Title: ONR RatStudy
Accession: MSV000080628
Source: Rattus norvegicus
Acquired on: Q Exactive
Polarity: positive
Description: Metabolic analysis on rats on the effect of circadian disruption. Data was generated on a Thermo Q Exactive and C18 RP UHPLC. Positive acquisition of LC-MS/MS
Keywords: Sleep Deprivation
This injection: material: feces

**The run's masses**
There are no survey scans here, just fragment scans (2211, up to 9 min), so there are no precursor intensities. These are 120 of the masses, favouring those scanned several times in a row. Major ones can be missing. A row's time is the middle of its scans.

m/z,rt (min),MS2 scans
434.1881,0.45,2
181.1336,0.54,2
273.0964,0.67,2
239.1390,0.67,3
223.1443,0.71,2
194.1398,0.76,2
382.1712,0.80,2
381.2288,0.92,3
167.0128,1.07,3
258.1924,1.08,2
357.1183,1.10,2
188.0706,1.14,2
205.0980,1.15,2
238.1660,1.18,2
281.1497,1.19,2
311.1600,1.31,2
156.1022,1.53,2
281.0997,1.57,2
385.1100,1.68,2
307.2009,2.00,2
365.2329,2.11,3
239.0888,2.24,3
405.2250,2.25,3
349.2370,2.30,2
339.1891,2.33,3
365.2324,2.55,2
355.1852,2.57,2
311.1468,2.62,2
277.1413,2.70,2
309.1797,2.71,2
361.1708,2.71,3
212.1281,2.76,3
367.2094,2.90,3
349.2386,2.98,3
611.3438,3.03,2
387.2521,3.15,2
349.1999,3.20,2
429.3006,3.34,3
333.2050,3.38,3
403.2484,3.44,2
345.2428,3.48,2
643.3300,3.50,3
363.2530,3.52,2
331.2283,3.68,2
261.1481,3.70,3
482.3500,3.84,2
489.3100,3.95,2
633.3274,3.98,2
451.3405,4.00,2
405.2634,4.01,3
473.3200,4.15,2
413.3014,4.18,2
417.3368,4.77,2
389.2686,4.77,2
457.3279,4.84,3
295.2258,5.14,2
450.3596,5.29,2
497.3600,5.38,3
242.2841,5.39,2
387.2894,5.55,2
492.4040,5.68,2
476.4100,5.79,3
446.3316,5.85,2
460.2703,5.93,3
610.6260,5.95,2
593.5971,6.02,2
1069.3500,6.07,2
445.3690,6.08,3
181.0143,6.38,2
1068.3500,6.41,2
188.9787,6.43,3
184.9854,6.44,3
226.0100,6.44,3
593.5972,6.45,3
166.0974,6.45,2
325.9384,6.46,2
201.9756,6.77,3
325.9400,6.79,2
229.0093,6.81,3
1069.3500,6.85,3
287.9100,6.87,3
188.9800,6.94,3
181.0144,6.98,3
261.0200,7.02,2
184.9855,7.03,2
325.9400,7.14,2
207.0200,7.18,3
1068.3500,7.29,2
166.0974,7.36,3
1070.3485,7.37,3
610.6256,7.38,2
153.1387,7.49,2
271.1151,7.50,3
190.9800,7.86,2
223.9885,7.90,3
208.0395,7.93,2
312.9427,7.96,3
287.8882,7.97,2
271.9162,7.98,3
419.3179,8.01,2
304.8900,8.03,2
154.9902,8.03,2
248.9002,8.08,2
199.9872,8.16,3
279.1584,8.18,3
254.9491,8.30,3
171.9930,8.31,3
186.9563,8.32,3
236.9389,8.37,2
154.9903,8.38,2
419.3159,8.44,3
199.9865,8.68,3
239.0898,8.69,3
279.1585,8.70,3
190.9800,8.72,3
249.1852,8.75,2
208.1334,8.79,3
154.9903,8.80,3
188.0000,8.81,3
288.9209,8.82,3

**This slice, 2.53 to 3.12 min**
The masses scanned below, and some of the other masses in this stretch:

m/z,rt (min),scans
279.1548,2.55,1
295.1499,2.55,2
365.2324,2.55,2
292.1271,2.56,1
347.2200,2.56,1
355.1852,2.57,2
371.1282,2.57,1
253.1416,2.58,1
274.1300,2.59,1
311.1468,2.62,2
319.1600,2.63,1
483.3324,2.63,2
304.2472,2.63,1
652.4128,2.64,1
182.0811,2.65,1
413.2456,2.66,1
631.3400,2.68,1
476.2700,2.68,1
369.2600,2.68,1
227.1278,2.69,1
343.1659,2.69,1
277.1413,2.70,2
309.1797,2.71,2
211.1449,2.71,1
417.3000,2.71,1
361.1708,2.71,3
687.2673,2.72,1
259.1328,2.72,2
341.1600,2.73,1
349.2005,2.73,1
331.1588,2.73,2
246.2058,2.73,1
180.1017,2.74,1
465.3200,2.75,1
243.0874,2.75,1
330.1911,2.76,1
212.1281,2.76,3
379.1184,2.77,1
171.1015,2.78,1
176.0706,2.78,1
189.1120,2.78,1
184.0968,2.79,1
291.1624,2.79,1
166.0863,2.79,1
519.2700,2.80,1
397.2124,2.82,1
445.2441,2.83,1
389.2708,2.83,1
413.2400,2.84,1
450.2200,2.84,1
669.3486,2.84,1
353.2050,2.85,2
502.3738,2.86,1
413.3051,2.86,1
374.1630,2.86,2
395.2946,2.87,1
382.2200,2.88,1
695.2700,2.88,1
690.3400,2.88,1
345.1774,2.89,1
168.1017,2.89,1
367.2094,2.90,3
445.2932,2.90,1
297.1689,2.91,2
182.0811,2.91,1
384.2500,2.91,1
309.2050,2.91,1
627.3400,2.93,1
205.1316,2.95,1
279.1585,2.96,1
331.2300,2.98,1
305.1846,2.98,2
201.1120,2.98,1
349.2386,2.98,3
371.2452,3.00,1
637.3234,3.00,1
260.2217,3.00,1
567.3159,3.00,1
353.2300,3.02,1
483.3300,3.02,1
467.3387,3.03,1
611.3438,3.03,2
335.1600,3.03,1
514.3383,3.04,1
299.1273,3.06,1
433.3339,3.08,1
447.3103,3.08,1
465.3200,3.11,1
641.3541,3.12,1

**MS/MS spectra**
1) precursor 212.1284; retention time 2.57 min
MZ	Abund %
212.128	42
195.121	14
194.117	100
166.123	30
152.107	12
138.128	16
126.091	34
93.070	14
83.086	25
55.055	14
Composition C11H18NO3+; not identified further.

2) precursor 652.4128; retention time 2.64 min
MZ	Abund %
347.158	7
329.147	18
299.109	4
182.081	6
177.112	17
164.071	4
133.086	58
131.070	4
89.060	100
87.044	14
C28H58O15, [M+NH4]+: HO-PEG14-OH or an isomer (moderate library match). OCCOCCOCCOCCOCCOCCOCCOCCOCCOCCOCCOCCOCCOCCO

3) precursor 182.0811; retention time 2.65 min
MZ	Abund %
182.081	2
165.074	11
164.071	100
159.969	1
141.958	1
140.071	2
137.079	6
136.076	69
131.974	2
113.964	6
Composition C9H12NO3+; not identified further.

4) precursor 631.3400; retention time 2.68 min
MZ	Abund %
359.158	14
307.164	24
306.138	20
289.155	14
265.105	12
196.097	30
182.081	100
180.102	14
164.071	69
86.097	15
Low-mass fragments fit 86.097 C5H12N+. No confident formula. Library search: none.

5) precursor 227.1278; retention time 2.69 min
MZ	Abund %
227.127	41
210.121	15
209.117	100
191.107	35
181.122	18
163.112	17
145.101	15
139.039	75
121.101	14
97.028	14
C12H19O4+; most likely C12H18O4 as [M+H]+. No structure assigned.

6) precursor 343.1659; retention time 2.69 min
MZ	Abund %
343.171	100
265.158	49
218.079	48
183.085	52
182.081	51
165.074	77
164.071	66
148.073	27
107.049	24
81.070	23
Low-mass fragments fit 81.070 C6H9+. No confident formula. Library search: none.

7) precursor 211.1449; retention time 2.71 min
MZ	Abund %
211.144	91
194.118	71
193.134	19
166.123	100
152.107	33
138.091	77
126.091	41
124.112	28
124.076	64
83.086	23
Peaks explained: 194.118 C11H16NO2+, 166.123 C10H16NO+, 138.091 C8H12NO+, 124.076 C7H10NO+. Composition C11H19N2O2+; not identified further.

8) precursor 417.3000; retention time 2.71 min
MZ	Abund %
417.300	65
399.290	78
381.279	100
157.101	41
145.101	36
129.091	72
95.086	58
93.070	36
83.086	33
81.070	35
The ion is best explained as C26H41O4+.

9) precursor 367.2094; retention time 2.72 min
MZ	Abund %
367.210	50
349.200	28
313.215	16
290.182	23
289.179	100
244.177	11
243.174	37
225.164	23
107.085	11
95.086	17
Fragments: 349.200 C20H29O5+, 289.179 C18H25O3+, 243.174 C17H23O+. C20H31O6+; most likely C20H30O6 as [M+H]+. No structure assigned.

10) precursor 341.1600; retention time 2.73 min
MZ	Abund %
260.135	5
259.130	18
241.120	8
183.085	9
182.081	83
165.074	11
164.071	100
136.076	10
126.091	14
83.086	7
Low-mass fragments fit 83.086 C6H11+. Tentative formulas, best first: C18H21N4O3+ 0.28. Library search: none.

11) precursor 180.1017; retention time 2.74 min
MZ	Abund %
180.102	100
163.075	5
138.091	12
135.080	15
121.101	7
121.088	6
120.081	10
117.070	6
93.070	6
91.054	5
Fragment formulas: 138.091 C8H12NO+, 135.080 C9H11O+. Composition C10H14NO2+; not identified further.

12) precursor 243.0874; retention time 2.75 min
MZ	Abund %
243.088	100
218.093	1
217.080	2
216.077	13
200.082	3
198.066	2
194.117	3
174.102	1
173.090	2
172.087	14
Peaks explained: 216.077 C11H10N3O2+, 200.082 C11H10N3O+, 172.087 C10H10N3+. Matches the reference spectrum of lumichrome. Formula C12H10N4O2, ion [M+H]+, structure c1(=O)[nH]c(=O)c2nc3cc(C)c(C)cc3nc2[nH]1.

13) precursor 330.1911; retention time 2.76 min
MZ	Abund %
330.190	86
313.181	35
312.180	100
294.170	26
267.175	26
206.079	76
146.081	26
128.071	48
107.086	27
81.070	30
Assigned ions: 312.180 C16H26NO5+, 128.071 C6H10NO2+, 81.070 C6H9+. Composition C16H28NO6+; not identified further.

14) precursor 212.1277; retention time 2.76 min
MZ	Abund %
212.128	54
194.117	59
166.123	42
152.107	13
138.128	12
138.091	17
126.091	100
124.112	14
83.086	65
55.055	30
Composition C11H18NO3+; not identified further.

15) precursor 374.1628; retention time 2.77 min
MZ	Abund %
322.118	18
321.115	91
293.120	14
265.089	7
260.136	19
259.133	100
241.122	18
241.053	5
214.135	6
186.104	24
C17H28NO6S+; most likely C17H24O6S as [M+NH4]+. No structure assigned.

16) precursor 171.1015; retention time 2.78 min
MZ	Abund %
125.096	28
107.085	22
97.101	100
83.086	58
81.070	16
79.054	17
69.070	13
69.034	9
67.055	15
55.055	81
Composition C9H15O3+; not identified further.

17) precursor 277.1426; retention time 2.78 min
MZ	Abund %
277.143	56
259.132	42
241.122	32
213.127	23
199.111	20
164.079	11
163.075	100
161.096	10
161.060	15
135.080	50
Peaks explained: 259.132 C16H19O3+, 241.122 C16H17O2+, 163.075 C10H11O2+, 135.080 C9H11O+. Composition C16H21O4+; not identified further.

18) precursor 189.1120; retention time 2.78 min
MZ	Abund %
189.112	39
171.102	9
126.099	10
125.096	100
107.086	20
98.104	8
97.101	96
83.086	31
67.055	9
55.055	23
The precursor loses H2O (water) to 171.102. Neutral formula C9H16O4 ([M+H]+); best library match Azelaic acid, SMILES O=C(O)CCCCCCCC(=O)O.

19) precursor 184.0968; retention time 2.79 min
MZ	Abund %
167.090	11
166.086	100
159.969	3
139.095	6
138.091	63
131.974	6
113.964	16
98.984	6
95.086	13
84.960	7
Assigned product ions: 166.086 C9H12NO2+, 138.091 C8H12NO+, 95.086 C7H11+. Composition C9H14NO3+; not identified further.

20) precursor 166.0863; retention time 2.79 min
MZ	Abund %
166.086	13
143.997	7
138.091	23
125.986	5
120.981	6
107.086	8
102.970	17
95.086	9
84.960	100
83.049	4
Precursor loses CO to 138.091. Composition C9H12NO2+; not identified further. Some main peaks are unassigned, so the spectrum may be mixed.

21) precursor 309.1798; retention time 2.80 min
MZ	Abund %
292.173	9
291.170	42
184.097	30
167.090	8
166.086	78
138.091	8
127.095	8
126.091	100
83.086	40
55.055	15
Level 4: C16H24N2O4 | [M+H]+.

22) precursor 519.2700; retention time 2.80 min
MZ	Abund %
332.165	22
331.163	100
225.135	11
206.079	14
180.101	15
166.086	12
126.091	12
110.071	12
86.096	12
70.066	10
Low-mass fragments fit 86.096 C5H12N+, 70.066 C4H8N+. No confident formula. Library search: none.

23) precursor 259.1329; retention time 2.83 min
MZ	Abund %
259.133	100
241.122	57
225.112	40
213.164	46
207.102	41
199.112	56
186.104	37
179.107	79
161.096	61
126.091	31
Composition C16H19O3+; not identified further.

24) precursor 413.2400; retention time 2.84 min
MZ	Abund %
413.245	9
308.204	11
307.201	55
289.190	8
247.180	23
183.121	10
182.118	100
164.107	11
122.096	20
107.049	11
Best ion formula, uncertain: C24H33N2O4+.

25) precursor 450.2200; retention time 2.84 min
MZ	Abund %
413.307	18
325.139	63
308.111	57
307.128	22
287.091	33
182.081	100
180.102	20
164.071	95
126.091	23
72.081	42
Low-mass fragments fit 72.081 C4H10N+. No confident formula. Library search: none.

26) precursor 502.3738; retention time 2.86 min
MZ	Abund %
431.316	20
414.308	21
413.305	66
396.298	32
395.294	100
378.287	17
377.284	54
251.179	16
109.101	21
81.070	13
Fragments: 431.316 C27H43O4+, 413.305 C27H41O3+, 109.101 C8H13+. C27H52NO7+; most likely C27H48O7 as [M+NH4]+. No structure assigned.

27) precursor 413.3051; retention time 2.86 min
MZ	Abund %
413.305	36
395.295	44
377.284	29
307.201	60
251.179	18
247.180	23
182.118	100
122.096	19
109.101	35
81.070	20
Precursor loses H2O to 395.295, 2 H2O to 377.284. C27H41O3+; most likely C27H44O5 as [M+H-2H2O]+. No structure assigned.

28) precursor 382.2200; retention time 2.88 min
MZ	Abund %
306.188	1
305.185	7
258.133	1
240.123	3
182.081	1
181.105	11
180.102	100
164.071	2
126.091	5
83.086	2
No confident formula. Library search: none.

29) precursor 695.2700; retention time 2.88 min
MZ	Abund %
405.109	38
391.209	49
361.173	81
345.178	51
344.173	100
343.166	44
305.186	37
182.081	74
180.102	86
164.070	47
Tentative formulas, best first: C25H47N2O20+ 0.32. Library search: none.

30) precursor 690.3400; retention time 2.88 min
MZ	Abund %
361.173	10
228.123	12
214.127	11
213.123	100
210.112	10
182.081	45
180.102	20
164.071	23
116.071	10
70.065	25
Low-mass fragments fit 116.071 C5H10NO2+, 70.065 C4H8N+. No confident formula. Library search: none.

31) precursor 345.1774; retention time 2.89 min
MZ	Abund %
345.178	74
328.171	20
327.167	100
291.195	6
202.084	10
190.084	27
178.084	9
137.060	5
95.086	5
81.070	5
Precursor loses H2O to 327.167. Low-mass fragments fit 95.086 C7H11+, 81.070 C6H9+. Tentative formulas, best first: C14H25N4O6+ 0.19. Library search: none.

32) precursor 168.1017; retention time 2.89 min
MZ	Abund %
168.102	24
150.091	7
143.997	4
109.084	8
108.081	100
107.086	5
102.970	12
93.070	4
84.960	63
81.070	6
Precursor loses C2H4O2 to 108.081. Peaks explained: 150.091 C9H12NO+, 108.081 C7H10N+, 107.086 C8H11+, 93.070 C7H9+, 81.070 C6H9+. Best ion formula, uncertain: C9H14NO2+.

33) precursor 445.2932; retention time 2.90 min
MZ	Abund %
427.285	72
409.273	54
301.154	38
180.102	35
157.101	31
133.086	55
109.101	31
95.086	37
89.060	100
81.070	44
Precursor loses H2O to 427.285, 2 H2O to 409.273. Low-mass fragments fit 157.101 C12H13+, 109.101 C8H13+, 95.086 C7H11+, 89.060 C4H9O2+, 81.070 C6H9+. No confident formula. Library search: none.

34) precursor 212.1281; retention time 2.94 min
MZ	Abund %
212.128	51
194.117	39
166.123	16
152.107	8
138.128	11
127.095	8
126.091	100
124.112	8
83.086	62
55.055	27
Assigned ions: 194.117 C11H16NO2+, 126.091 C7H12NO+, 83.086 C6H11+. Composition C11H18NO3+; not identified further.

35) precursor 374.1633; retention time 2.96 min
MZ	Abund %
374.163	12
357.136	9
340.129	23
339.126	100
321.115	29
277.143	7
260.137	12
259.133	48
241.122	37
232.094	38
C17H28NO6S+; most likely C17H24O6S as [M+NH4]+. No structure assigned.

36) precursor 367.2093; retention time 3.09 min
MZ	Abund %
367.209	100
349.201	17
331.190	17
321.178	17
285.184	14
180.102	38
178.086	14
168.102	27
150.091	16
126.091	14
Best ion formula, uncertain: C20H31O6+. This scan alone may not settle the call.

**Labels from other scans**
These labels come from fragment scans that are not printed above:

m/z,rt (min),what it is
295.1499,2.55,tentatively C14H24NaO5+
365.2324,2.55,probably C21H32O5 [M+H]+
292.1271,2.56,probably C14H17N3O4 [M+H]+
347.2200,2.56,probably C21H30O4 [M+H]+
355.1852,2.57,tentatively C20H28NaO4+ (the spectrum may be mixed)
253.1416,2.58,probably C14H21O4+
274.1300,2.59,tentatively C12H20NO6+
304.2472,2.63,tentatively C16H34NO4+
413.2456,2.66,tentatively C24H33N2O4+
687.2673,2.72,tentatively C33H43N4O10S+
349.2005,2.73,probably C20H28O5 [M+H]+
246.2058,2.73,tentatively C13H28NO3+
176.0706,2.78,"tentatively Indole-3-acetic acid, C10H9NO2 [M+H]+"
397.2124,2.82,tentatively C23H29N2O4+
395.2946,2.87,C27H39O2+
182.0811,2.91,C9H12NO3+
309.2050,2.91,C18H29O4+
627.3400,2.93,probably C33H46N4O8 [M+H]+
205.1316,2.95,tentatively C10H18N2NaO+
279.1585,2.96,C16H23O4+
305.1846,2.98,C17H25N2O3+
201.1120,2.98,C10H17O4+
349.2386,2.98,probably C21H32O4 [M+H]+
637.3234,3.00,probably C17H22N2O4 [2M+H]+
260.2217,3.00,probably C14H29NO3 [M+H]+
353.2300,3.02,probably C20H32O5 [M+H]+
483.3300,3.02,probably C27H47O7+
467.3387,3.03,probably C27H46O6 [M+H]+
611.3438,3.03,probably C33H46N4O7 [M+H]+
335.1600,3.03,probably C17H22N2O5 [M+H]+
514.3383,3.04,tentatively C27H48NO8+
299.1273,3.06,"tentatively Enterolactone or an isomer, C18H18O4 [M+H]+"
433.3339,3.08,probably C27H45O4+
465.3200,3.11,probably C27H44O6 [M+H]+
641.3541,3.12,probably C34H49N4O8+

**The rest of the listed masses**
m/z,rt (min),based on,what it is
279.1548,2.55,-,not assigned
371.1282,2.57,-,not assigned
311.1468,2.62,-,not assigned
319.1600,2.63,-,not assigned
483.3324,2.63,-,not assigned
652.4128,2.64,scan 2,"tentatively HO-PEG14-OH or an isomer, C28H58O15 [M+NH4]+, usually a lab contaminant"
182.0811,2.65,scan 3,C9H12NO3+
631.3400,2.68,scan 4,not assigned
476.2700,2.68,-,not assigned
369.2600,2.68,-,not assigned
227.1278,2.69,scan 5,probably C12H18O4 [M+H]+
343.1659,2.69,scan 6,not assigned
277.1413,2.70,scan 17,C16H21O4+
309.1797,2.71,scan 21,probably C16H24N2O4 [M+H]+
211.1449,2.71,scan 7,C11H19N2O2+
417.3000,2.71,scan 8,C26H41O4+
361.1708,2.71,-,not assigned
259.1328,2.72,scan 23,C16H19O3+
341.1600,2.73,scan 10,not assigned
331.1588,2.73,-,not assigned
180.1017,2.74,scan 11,C10H14NO2+
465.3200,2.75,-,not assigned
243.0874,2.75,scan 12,"putatively lumichrome, C12H10N4O2 [M+H]+"
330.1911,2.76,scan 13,C16H28NO6+
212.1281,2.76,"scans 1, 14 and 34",C11H18NO3+
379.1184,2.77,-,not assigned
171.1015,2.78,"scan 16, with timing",probably [M+H-H2O]+ of the molecule that gives 189.1120 (putatively Azelaic acid)
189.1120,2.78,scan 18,"putatively Azelaic acid, C9H16O4 [M+H]+"
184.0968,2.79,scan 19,C9H14NO3+
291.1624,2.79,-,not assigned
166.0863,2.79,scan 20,probably C9H12NO2+ (the spectrum may be mixed)
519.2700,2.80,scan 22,not assigned
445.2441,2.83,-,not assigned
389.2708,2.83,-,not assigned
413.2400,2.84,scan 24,tentatively C24H33N2O4+
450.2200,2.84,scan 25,not assigned
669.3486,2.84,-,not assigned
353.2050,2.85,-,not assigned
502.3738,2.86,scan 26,probably C27H48O7 [M+NH4]+
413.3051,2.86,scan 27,probably C27H44O5 [M+H-2H2O]+
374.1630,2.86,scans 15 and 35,probably C17H24O6S [M+NH4]+
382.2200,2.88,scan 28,not assigned
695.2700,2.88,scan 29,not assigned
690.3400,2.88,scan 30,not assigned
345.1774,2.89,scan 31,not assigned
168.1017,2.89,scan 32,tentatively C9H14NO2+
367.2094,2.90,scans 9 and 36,probably C20H30O6 [M+H]+
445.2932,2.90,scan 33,not assigned
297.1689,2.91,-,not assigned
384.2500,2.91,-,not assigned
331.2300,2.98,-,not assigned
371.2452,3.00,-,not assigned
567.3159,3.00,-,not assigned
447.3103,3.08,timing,probably [M+H-H2O]+ of the molecule that gives 465.3200 (C27H44O6)

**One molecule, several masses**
- At 2.78 min, 2 masses probably come from one molecule, putatively Azelaic acid (C9H16O4): 189.1120 [M+H]+ and 171.1015 [M+H-H2O]+.
- At 3.11 min, 2 masses probably come from one molecule, C27H44O6: 465.3200 [M+H]+ and 447.3103 [M+H-H2O]+.